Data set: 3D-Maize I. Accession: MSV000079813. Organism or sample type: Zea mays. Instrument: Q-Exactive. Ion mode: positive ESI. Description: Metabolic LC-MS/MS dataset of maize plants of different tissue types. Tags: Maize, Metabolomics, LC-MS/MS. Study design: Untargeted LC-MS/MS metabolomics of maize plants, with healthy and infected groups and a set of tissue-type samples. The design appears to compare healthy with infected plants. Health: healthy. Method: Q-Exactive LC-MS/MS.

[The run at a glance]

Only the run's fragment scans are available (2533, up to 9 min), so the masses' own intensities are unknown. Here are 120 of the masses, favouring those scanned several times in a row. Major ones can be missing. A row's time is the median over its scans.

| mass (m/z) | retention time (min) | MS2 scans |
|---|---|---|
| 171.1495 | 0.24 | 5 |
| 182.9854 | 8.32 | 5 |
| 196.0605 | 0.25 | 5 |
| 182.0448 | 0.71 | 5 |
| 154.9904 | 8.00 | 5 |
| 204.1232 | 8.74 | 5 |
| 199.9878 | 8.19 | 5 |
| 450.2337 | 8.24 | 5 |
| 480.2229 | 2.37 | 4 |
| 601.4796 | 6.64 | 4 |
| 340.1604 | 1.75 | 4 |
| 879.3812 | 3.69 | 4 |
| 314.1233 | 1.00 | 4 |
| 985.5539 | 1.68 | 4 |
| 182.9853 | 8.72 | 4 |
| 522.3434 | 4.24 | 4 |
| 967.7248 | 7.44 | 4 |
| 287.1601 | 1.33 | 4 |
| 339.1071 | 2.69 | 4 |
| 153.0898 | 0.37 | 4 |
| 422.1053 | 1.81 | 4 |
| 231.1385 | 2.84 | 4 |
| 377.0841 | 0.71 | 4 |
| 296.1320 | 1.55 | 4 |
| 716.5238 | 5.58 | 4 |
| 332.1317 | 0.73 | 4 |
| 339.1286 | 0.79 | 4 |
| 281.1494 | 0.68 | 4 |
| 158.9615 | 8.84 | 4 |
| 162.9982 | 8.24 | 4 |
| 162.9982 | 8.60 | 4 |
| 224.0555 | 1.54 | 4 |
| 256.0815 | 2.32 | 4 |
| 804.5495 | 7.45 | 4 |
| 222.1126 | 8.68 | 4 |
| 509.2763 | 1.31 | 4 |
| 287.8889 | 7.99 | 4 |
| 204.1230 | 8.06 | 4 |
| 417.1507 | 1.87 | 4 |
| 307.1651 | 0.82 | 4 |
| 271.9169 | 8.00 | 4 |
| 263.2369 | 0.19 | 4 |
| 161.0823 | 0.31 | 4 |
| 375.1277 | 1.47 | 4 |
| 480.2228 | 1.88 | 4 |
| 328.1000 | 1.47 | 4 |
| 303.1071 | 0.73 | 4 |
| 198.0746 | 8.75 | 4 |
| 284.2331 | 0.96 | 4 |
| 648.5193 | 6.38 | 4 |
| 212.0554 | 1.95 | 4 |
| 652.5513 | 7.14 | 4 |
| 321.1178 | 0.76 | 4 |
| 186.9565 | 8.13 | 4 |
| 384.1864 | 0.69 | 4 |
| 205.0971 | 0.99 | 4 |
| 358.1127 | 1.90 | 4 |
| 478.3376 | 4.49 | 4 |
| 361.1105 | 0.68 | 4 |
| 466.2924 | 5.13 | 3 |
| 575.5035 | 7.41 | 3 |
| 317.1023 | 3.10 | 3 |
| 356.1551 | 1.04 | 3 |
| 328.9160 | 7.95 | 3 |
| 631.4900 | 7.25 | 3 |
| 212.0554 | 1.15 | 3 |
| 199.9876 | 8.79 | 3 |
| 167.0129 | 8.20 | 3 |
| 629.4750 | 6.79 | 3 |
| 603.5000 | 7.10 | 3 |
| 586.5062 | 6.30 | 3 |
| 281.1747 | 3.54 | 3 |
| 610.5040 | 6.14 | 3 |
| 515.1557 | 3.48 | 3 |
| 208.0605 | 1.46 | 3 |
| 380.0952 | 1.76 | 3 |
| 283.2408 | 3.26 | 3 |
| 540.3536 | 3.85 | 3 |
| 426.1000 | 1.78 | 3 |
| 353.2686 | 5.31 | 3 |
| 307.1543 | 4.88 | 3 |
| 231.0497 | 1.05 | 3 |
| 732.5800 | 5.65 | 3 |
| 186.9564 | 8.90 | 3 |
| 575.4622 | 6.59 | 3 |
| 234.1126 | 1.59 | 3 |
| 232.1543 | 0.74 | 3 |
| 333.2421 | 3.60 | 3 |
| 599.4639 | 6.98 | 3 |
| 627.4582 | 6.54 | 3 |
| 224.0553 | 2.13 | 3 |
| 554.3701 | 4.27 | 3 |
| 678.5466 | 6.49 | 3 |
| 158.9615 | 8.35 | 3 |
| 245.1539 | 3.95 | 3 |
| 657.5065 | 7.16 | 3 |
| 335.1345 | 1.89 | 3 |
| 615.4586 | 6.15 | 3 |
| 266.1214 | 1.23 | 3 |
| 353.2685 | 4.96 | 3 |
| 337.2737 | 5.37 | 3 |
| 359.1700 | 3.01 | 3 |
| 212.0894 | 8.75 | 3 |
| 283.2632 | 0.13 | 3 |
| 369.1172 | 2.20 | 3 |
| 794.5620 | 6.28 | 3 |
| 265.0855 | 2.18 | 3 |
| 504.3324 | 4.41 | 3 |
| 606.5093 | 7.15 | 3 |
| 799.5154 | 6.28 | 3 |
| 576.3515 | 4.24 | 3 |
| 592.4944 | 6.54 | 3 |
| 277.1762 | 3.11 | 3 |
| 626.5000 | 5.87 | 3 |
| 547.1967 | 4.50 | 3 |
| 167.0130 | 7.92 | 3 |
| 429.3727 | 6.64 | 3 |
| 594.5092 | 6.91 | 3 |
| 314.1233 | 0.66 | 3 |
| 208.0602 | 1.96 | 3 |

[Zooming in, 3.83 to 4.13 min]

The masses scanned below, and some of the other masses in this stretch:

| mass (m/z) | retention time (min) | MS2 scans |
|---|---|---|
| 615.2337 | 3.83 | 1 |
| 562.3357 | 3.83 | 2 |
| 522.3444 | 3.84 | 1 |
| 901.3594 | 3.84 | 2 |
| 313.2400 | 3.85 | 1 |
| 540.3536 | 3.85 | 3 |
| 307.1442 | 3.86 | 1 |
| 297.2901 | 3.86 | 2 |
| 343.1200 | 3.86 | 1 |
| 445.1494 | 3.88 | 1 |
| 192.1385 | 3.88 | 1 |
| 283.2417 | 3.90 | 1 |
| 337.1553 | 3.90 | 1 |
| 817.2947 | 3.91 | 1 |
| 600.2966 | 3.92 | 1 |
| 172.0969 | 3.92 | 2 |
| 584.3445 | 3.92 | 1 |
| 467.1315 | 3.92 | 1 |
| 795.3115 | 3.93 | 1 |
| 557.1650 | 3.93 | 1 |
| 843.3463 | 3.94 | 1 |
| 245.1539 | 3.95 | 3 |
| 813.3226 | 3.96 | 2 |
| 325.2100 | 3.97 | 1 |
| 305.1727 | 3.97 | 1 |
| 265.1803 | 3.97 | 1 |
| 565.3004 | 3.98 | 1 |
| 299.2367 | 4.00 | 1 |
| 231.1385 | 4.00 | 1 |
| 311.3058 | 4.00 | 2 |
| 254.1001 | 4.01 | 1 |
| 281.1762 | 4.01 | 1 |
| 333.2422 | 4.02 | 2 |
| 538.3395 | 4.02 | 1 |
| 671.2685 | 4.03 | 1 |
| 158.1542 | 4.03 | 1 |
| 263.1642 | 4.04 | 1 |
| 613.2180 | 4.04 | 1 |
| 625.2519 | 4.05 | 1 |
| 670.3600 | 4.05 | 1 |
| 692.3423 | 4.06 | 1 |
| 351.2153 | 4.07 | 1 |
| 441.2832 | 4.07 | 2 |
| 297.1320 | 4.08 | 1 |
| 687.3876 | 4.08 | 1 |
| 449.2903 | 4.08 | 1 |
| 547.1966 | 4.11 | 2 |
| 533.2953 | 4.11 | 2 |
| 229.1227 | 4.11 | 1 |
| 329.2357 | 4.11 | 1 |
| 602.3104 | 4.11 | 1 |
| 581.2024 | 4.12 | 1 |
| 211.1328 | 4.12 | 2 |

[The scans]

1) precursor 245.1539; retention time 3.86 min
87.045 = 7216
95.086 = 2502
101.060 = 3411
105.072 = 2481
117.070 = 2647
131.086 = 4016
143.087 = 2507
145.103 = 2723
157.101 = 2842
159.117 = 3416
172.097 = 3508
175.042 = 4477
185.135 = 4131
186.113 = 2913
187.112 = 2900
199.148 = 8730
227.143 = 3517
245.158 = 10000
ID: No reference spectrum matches. No formula scored well. Mass differences fit H2O to 227.143, CH2O2 to 199.148. Low-mass fragments fit 159.117 C12H15+, 157.101 C12H13+, 131.086 C10H11+, 117.070 C9H9+, 101.060 C5H9O2+, 95.086 C7H11+, 87.045 C4H7O2+.

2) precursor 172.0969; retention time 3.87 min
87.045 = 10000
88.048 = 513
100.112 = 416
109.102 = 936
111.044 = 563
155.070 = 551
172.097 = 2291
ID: The ion is C8H14NO3+.
Annotated peaks:
- 172.097: precursor
- 155.070: C8H11O3+ (NH3 lost)
- 111.044: C6H7O2+ (C2H7NO lost)
- 100.112: C6H14N+ (C2O3 lost)
- 87.045: C4H7O2+ (C4H7NO lost)

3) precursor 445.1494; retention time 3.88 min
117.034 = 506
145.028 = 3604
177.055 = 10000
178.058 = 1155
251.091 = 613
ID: Tentatively Diferuloyl glycerol, COc1cc(C=CC(=O)OCC(O)COC(=O)C=Cc2ccc(O)c(OC)c2)ccc1O (C23H24O9, [M+H]+). Likely class: Cinnamic acids and derivatives.
Candidates for C23H24O9 [M+H]+, with the chance of each:
- Diferuloyl glycerol, COc1cc(C=CC(=O)OCC(O)COC(=O)C=Cc2ccc(O)c(OC)c2)ccc1O: 0.61
- 1,2-diferuloyl-glycerol, COc1cc(C=CC(=O)OCC(CO)OC(=O)C=Cc2ccc(O)c(OC)c2)ccc1O: 0.26
- other: 0.13
Annotated peaks:
- 251.091: C13H15O5+ (C10H10O4 lost)
- 177.055: C10H9O3+
- 145.028: C9H5O2+
- 117.034: C8H5O+

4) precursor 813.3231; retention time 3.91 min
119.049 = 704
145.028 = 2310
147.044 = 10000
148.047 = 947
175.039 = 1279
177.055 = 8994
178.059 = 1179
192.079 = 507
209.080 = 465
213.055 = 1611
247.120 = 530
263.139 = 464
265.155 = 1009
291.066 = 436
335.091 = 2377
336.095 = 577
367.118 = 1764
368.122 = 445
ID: Tentative composition C44H49N2O13+. This ion alone may not settle the call.
Annotated peaks:
- 367.118: C21H19O6+
- 335.091: C20H15O5+
- 291.066: C18H11O4+
- 265.155: C14H21N2O3+
- 263.139: C14H19N2O3+
- 213.055: C13H9O3+
- 209.080: C11H13O4+
- 177.055: C10H9O3+
- 175.039: C10H7O3+
- 147.044: C9H7O2+
- 145.028: C9H5O2+
- 119.049: C8H7O+

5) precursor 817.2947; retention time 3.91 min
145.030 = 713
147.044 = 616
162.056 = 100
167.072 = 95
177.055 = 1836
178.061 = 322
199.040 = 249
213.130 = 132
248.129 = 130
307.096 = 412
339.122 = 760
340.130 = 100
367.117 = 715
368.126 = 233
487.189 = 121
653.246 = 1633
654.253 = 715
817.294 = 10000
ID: Tentative composition C44H46N2NaO12+. This ion alone may not settle the call.
Annotated peaks:
- 817.294: precursor
- 653.246: C35H38N2NaO9+ (C9H8O3 lost)
- 368.126: C22H19NNaO3+
- 340.130: C21H19NNaO2+
- 307.096: C19H15O4+
- 248.129: C14H18NO3+
- 199.040: C12H7O3+
- 177.055: C10H9O3+
- 147.044: C9H7O2+

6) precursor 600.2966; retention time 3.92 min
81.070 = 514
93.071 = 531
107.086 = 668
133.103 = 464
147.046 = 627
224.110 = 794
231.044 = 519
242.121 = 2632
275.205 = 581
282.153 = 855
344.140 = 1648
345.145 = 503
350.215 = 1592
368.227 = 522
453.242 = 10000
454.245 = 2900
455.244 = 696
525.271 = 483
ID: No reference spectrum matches. No formula scored well. Low-mass fragments fit 107.086 C8H11+, 81.070 C6H9+.

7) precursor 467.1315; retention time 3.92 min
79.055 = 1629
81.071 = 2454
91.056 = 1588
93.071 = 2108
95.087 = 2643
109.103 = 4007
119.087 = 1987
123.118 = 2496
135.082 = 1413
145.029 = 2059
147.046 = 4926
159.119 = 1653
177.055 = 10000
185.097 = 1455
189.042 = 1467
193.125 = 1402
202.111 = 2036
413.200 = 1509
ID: Appears at about the same time as scan 3, and together they fit one molecule, C23H24O9, as [M+H]+ there and [M+Na]+ here. Going by this scan only: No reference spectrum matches. No formula scored well.

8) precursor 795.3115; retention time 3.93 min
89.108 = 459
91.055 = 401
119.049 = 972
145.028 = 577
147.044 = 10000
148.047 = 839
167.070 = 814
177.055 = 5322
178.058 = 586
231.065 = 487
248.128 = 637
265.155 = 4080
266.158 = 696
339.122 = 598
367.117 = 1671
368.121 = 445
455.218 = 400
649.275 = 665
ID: Tentative composition C44H47N2O12+.
Annotated peaks:
- 649.275: C35H41N2O10+ (C9H6O2 lost)
- 455.218: C25H31N2O6+
- 367.117: C21H19O6+
- 339.122: C20H19O5+
- 265.155: C14H21N2O3+
- 248.128: C14H18NO3+
- 231.065: C13H11O4+
- 177.055: C10H9O3+
- 167.070: C9H11O3+
- 147.044: C9H7O2+
- 145.028: C9H5O2+
- 119.049: C8H7O+
- 91.055: C7H7+
- 89.108: C4H13N2+

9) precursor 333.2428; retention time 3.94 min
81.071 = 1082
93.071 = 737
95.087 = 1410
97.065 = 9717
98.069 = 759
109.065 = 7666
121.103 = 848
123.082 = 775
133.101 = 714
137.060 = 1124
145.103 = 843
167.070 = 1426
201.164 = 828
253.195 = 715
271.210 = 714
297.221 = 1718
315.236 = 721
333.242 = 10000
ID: C21H33O3+; most likely C21H32O3 as [M+H]+. No structure assigned. Likely class: Steroids and steroid derivatives.
Candidates for C21H32O3 [M+H]+, with the chance of each:
- CC(O)C1(O)CCC2C3CCC4=CC(=O)CCC4(C)C3CCC21C: 0.19
- CC(O)C1C(O)CC2C3CCC4=CC(=O)CCC4(C)C3CCC21C: 0.08
- CC(O)C1CCC2C3CCC4=CC(=O)CCC4(C)C3CCC12CO: 0.05
- other: 0.68
Annotated peaks:
- 333.242: precursor
- 297.221: C21H29O+ (2 H2O lost)
- 253.195: C19H25+
- 201.164: C15H21+ (C6H12O3 lost)
- 167.070: C9H11O3+ (C12H22 lost)
- 137.060: C8H9O2+ (C13H24O lost)
- 133.101: C10H13+
- 109.065: C7H9O+
- 97.065: C6H9O+
- 93.071: C7H9+

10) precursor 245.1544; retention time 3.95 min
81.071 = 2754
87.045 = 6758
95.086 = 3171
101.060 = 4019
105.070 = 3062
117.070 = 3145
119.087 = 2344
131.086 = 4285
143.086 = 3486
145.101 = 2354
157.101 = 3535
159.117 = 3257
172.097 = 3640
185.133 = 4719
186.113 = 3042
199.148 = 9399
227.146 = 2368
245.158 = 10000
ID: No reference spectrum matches. No formula scored well. Mass differences fit C2H4O2 to 185.133. Low-mass fragments fit 159.117 C12H15+, 157.101 C12H13+, 145.101 C11H13+, 143.086 C11H11+, 131.086 C10H11+, 117.070 C9H9+, 105.070 C8H9+, 101.060 C5H9O2+, 95.086 C7H11+, 87.045 C4H7O2+, 81.071 C6H9+.

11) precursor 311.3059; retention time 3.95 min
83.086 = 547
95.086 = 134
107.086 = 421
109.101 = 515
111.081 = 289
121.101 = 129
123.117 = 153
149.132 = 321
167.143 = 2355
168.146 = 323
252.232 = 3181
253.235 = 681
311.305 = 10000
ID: The ion is C19H39N2O+.
Annotated peaks:
- 311.305: precursor
- 252.232: C16H30NO+ (C3H9N lost)
- 167.143: C11H19O+ (C8H20N2 lost)
- 149.132: C11H17+
- 123.117: C9H15+ (C10H24N2O lost)
- 121.101: C9H13+
- 111.081: C7H11O+
- 109.101: C8H13+
- 107.086: C8H11+
- 95.086: C7H11+
- 83.086: C6H11+

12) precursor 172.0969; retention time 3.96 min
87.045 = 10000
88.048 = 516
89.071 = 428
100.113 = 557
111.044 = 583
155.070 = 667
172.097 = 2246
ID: The ion is C8H14NO3+.
Annotated peaks:
- 172.097: precursor
- 155.070: C8H11O3+ (NH3 lost)
- 111.044: C6H7O2+ (C2H7NO lost)
- 100.113: C6H14N+ (C2O3 lost)
- 87.045: C4H7O2+ (C4H7NO lost)

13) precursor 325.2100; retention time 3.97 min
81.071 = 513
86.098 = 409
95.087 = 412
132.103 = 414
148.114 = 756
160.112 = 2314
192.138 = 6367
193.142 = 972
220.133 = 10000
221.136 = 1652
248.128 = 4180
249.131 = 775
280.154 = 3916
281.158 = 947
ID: C17H29N2O4+; most likely C17H25NO4 as [M+NH4]+. No structure assigned.
Candidates for C17H25NO4 [M+NH4]+, with the chance of each:
- COCC(=O)N(c1c(C)cccc1C)C(C)C(=O)OC(C)C: 0.34
- other: 0.66
Annotated peaks:
- 280.154: C15H22NO4+ (C2H7N lost)
- 248.128: C14H18NO3+
- 220.133: C13H18NO2+ (C4H11NO2 lost)
- 192.138: C12H18NO+ (C5H11NO3 lost)
- 160.112: C11H14N+ (C6H15NO4 lost)

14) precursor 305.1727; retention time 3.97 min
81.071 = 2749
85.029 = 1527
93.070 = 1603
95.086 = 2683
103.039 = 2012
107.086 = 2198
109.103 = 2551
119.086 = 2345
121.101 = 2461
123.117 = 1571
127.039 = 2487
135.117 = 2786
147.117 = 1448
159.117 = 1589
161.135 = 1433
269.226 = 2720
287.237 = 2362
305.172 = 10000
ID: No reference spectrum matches. No formula scored well. Low-mass fragments fit 147.117 C11H15+, 135.117 C10H15+, 123.117 C9H15+, 121.101 C9H13+, 119.086 C9H11+, 107.086 C8H11+, 103.039 C4H7O3+, 95.086 C7H11+, 93.070 C7H9+, 85.029 C4H5O2+, 81.071 C6H9+.

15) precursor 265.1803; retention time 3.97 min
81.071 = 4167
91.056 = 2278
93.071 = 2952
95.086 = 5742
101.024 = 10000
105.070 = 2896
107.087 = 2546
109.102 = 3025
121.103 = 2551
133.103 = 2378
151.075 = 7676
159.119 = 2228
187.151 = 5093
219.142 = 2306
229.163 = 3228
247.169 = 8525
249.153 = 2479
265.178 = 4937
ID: The ion is C16H25O3+.

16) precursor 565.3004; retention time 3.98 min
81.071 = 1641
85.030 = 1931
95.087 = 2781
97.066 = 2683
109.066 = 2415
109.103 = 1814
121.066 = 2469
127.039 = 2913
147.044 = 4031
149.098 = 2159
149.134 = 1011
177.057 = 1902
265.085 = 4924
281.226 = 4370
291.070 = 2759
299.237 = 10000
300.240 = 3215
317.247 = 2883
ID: The ion is C30H45O10+.
Annotated peaks:
- 317.247: C21H33O2+
- 299.237: C21H31O+
- 281.226: C21H29+
- 265.085: C17H13O3+
- 147.044: C9H7O2+
- 127.039: C6H7O3+

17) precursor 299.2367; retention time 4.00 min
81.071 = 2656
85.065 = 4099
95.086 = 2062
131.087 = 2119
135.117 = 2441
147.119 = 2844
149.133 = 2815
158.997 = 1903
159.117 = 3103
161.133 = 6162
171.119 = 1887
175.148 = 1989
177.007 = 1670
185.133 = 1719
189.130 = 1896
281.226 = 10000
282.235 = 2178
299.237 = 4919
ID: The ion is C21H31O+. Likely class: Steroids and steroid derivatives.
Annotated peaks:
- 299.237: precursor
- 282.235: C21H30+•
- 281.226: C21H29+ (H2O lost)
- 185.133: C14H17+ (C7H14O lost)
- 175.148: C13H19+ (C8H12O lost)
- 161.133: C12H17+ (C9H14O lost)
- 159.117: C12H15+ (C9H16O lost)
- 149.133: C11H17+ (C10H14O lost)
- 135.117: C10H15+ (C11H16O lost)
- 95.086: C7H11+
- 85.065: C5H9O+
- 81.071: C6H9+

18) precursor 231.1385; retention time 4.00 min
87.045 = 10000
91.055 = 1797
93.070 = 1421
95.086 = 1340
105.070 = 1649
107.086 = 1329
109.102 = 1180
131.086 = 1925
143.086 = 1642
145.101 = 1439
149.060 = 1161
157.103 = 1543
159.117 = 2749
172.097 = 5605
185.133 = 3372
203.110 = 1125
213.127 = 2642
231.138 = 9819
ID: The ion is C15H19O2+.
Annotated peaks:
- 231.138: precursor
- 213.127: C15H17O+ (H2O lost)
- 185.133: C14H17+ (CH2O2 lost)
- 159.117: C12H15+ (C3H4O2 lost)
- 149.060: C9H9O2+ (C6H10 lost)
- 145.101: C11H13+ (C4H6O2 lost)
- 143.086: C11H11+ (C4H8O2 lost)
- 131.086: C10H11+ (C5H8O2 lost)
- 109.102: C8H13+ (C7H6O2 lost)
- 107.086: C8H11+ (C7H8O2 lost)
- 105.070: C8H9+ (C7H10O2 lost)
- 95.086: C7H11+ (C8H8O2 lost)
- 93.070: C7H9+ (C8H10O2 lost)
- 91.055: C7H7+ (C8H12O2 lost)
- 87.045: C4H7O2+ (C11H12 lost)

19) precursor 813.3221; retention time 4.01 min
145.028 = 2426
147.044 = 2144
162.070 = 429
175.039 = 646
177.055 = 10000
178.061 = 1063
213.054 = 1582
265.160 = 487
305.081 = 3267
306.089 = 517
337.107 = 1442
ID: Tentative composition C44H49N2O13+. This ion alone may not settle the call.
Annotated peaks:
- 337.107: C20H17O5+
- 305.081: C19H13O4+
- 265.160: C19H21O+
- 213.054: C13H9O3+
- 177.055: C10H9O3+
- 175.039: C10H7O3+
- 147.044: C9H7O2+
- 145.028: C9H5O2+

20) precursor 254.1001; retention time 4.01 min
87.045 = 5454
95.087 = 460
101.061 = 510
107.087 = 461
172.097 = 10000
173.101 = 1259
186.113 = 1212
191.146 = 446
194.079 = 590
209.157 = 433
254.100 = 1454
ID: C10H17NNaO5+; most likely C10H17NO5 as [M+Na]+. No structure assigned. Likely class: Carboxylic acids and derivatives. This ion alone may not settle the call.
Annotated peaks:
- 254.100: precursor
- 194.079: C8H13NNaO3+ (C2H4O2 lost)
- 186.113: C9H16NO3+ (CHNaO2 lost)
- 172.097: C8H14NO3+ (C2H3NaO2 lost)
- 87.045: C4H7O2+ (C6H10NNaO3 lost)

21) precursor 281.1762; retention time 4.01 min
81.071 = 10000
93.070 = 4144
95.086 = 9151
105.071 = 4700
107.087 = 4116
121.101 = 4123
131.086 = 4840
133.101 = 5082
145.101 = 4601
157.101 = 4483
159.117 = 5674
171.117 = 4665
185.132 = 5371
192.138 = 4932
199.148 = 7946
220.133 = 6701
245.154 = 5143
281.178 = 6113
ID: [M+H]+ of C16H24O4; a weak lead is CC1CCCC=CC2CC(O)CC2C(O)C=CC(=O)O1 or something close to it.
Candidates, with the chance of each:
- CC1CCCC=CC2CC(O)CC2C(O)C=CC(=O)O1 as [M+H]+: 0.48
- 6alpha-hydroxybrefeldin C, CC1CCCC=CC2CCC(O)C2C(O)C=CC(=O)O1 as [M+H]+: 0.06
- CC(O)CCCC=CC1CCC(O)(C(O)C=CC(=O)O)C1 as [M+H-H2O]+: 0.05
- 4-epi-8alpha-hydroxy-15-epi-brefeldin C, CC1CCCC=CC2C(O)CCC2C(O)C=CC(=O)O1 as [M+H]+: 0.04
- other: 0.37
Annotated peaks:
- 281.178: precursor
- 245.154: C16H21O2+ (2 H2O lost)
- 199.148: C15H19+
- 185.132: C14H17+
- 171.117: C13H15+
- 159.117: C12H15+ (C4H10O4 lost)
- 145.101: C11H13+ (C5H12O4 lost)
- 133.101: C10H13+ (C6H12O4 lost)
- 131.086: C10H11+ (C6H14O4 lost)
- 121.101: C9H13+ (C7H12O4 lost)
- 95.086: C7H11+ (C9H14O4 lost)
- 93.070: C7H9+ (C9H16O4 lost)
- 81.071: C6H9+

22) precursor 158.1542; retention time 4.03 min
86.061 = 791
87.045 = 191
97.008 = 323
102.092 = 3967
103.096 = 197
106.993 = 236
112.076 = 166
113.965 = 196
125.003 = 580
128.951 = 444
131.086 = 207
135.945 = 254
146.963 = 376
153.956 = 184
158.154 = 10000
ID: C9H20NO+; most likely C9H19NO as [M+H]+. No structure assigned.
Annotated peaks:
- 158.154: precursor
- 102.092: C5H12NO+ (C4H8 lost)
- 86.061: C4H8NO+ (C5H12 lost)

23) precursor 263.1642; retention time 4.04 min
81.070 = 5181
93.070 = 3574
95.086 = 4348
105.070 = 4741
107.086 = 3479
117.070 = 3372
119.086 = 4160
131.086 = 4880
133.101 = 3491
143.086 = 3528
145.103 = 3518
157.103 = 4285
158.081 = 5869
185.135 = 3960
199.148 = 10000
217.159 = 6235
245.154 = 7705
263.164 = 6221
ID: The ion is C16H23O3+.
Annotated peaks:
- 263.164: precursor
- 245.154: C16H21O2+ (H2O lost)
- 217.159: C15H21O+ (CH2O2 lost)
- 199.148: C15H19+ (CH2O2 + H2O lost)
- 143.086: C11H11+ (C5H12O3 lost)
- 133.101: C10H13+ (C6H10O3 lost)
- 131.086: C10H11+ (C6H12O3 lost)
- 119.086: C9H11+ (C7H12O3 lost)
- 117.070: C9H9+ (C7H14O3 lost)
- 107.086: C8H11+ (C8H12O3 lost)
- 105.070: C8H9+ (C8H14O3 lost)
- 95.086: C7H11+ (C9H12O3 lost)
- 93.070: C7H9+ (C9H14O3 lost)
- 81.070: C6H9+ (C10H14O3 lost)

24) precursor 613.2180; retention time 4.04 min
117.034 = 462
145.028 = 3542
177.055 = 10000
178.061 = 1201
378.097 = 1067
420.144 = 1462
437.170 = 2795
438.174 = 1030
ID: Tentative composition C34H33N2O9+.
Annotated peaks:
- 437.170: C24H25N2O6+ (C10H8O3 lost)
- 420.144: C24H22NO6+ (C10H11NO3 lost)
- 378.097: C21H16NO6+
- 177.055: C10H9O3+
- 145.028: C9H5O2+
- 117.034: C8H5O+

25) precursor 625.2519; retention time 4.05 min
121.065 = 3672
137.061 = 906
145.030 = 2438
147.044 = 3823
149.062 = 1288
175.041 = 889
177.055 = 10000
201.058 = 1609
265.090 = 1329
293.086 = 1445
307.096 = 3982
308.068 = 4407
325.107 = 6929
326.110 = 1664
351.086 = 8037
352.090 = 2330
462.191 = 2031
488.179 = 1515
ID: Likely Grossamide or its isomer, COc1cc(C2Oc3c(OC)cc(C=CC(=O)NCCc4ccc(O)cc4)cc3C2C(=O)NCCc2ccc(O)cc2)ccc1O or a close isomer (C36H36N2O8, [M+H]+).
Candidates for C36H36N2O8 [M+H]+, with the chance of each:
- Grossamide or its isomer, COc1cc(C2Oc3c(OC)cc(C=CC(=O)NCCc4ccc(O)cc4)cc3C2C(=O)NCCc2ccc(O)cc2)ccc1O: 0.23
- COc1cc(C=C(C(=O)NCCc2ccc(O)cc2)C(=Cc2ccc(O)c(OC)c2)C(=O)NCCc2ccc(O)cc2)ccc1O: 0.04
- other: 0.73
Annotated peaks:
- 462.191: C27H28NO6+ (C9H9NO2 lost)
- 351.086: C20H15O6+
- 325.107: C19H17O5+
- 308.068: C18H12O5+•
- 307.096: C19H15O4+
- 265.090: C20H11N+•
- 177.055: C10H9O3+
- 147.044: C9H7O2+
- 121.065: C8H9O+

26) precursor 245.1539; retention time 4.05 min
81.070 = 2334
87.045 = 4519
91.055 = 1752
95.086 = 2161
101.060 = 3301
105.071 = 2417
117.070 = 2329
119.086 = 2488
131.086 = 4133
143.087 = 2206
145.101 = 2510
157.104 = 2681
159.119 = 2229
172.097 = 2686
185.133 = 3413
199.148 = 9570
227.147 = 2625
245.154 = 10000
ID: The ion is C16H21O2+. Possibly formed in the source.
Annotated peaks:
- 245.154: precursor
- 199.148: C15H19+ (CH2O2 lost)
- 185.133: C14H17+ (C2H4O2 lost)
- 145.101: C11H13+ (C5H8O2 lost)
- 131.086: C10H11+ (C6H10O2 lost)
- 119.086: C9H11+ (C7H10O2 lost)
- 117.070: C9H9+ (C7H12O2 lost)
- 101.060: C5H9O2+ (C11H12 lost)
- 95.086: C7H11+ (C9H10O2 lost)
- 91.055: C7H7+ (C9H14O2 lost)
- 87.045: C4H7O2+ (C12H14 lost)
- 81.070: C6H9+ (C10H12O2 lost)

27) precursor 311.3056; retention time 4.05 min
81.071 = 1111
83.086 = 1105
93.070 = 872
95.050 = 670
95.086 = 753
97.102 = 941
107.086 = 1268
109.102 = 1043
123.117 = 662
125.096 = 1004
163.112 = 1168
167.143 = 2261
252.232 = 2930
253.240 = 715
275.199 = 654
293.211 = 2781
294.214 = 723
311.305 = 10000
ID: The ion is C19H39N2O+. This scan alone may not settle the call.
Annotated peaks:
- 311.305: precursor
- 252.232: C16H30NO+ (C3H9N lost)
- 167.143: C11H19O+ (C8H20N2 lost)
- 163.112: C11H15O+
- 125.096: C8H13O+ (C11H26N2 lost)
- 123.117: C9H15+ (C10H24N2O lost)
- 109.102: C8H13+
- 107.086: C8H11+
- 97.102: C7H13+
- 95.086: C7H11+
- 95.050: C6H7O+
- 93.070: C7H9+
- 83.086: C6H11+

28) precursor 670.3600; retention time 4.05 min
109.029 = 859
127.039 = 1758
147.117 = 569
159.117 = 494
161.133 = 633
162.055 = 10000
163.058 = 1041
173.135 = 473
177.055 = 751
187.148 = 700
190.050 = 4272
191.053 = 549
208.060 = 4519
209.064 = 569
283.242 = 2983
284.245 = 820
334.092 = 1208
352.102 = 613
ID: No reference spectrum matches. No formula scored well. Low-mass fragments fit 161.133 C12H17+, 147.117 C11H15+, 109.029 C6H5O2+.

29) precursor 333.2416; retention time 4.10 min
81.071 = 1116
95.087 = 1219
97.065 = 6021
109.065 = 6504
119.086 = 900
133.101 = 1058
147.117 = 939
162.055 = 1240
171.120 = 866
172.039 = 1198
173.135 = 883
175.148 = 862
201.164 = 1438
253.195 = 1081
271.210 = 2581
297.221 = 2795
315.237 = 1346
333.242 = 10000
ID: C21H33O3+; most likely C21H32O3 as [M+H]+. No structure assigned. Likely class: Steroids and steroid derivatives.
Candidates for C21H32O3 [M+H]+, with the chance of each:
- CC(O)C1(O)CCC2C3CCC4=CC(=O)CCC4(C)C3CCC21C: 0.18
- CC(O)C1C(O)CC2C3CCC4=CC(=O)CCC4(C)C3CCC21C: 0.08
- CC(O)C1CCC2C3CCC4=CC(=O)CCC4(C)C3CCC12CO: 0.05
- other: 0.69
Annotated peaks:
- 333.242: precursor
- 297.221: C21H29O+ (2 H2O lost)
- 253.195: C19H25+
- 201.164: C15H21+ (C6H12O3 lost)
- 175.148: C13H19+ (C8H14O3 lost)
- 147.117: C11H15+ (C10H18O3 lost)
- 133.101: C10H13+
- 119.086: C9H11+
- 109.065: C7H9O+
- 97.065: C6H9O+
- 81.071: C6H9+

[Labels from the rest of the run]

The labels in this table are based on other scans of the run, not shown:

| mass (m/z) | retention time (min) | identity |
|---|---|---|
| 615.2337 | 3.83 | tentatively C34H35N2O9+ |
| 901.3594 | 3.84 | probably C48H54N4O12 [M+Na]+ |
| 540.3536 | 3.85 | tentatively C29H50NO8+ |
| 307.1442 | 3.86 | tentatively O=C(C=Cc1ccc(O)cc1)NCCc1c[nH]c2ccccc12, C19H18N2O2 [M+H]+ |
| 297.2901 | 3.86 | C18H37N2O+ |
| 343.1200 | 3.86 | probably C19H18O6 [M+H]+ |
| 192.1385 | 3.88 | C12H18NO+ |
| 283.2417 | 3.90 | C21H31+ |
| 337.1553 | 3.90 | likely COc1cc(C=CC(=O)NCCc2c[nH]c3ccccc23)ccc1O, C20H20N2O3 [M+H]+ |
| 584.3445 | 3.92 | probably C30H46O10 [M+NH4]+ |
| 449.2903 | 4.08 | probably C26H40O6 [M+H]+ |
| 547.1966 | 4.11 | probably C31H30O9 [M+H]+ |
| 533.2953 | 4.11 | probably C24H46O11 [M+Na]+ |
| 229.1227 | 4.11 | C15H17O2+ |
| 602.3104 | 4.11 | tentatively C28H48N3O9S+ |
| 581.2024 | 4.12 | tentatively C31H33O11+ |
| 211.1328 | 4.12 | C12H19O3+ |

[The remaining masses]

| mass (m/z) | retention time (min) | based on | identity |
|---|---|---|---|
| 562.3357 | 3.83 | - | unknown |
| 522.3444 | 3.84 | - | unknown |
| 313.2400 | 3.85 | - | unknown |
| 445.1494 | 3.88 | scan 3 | tentatively Diferuloyl glycerol, C23H24O9 [M+H]+ |
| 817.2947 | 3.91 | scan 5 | tentatively C44H46N2NaO12+ |
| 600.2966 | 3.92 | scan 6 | unknown |
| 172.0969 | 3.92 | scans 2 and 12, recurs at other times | C8H14NO3+ (perhaps background, or a peak's tail) |
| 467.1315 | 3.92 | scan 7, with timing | probably [M+Na]+ of the molecule that gives 445.1494 (tentatively Diferuloyl glycerol) |
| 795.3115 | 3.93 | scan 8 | tentatively C44H47N2O12+ |
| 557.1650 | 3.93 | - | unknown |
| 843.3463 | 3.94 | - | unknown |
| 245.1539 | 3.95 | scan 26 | C16H21O2+ |
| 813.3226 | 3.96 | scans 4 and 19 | tentatively C44H49N2O13+ |
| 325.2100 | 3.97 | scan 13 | probably C17H25NO4 [M+NH4]+ |
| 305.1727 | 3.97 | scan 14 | unknown |
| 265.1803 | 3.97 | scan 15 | probably C16H25O3+ |
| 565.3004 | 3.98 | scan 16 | C30H45O10+ |
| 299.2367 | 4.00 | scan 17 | C21H31O+ |
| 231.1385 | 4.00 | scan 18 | C15H19O2+ |
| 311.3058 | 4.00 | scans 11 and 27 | C19H39N2O+ |
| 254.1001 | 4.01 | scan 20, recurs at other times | probably C10H17NO5 [M+Na]+ (perhaps background, or a peak's tail) |
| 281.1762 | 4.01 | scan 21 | tentatively CC1CCCC=CC2CC(O)CC2C(O)C=CC(=O)O1 or an isomer, C16H24O4 [M+H]+ |
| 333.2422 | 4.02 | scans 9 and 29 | probably C21H32O3 [M+H]+ |
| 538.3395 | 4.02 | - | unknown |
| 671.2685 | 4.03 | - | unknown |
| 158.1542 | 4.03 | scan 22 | probably C9H19NO [M+H]+ |
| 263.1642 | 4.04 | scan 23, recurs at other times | C16H23O3+ (perhaps background, or a peak's tail) |
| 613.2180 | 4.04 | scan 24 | tentatively C34H33N2O9+ |
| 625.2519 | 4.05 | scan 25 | likely Grossamide or its isomer, C36H36N2O8 [M+H]+ |
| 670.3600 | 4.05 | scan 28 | unknown |
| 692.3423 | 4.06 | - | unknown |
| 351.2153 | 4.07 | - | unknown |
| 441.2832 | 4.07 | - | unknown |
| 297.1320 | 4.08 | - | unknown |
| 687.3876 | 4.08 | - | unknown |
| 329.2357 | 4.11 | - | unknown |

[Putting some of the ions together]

- At 3.88 min, 2 masses probably come from one molecule, tentatively Diferuloyl glycerol (C23H24O9): 445.1494 [M+H]+ and 467.1315 [M+Na]+.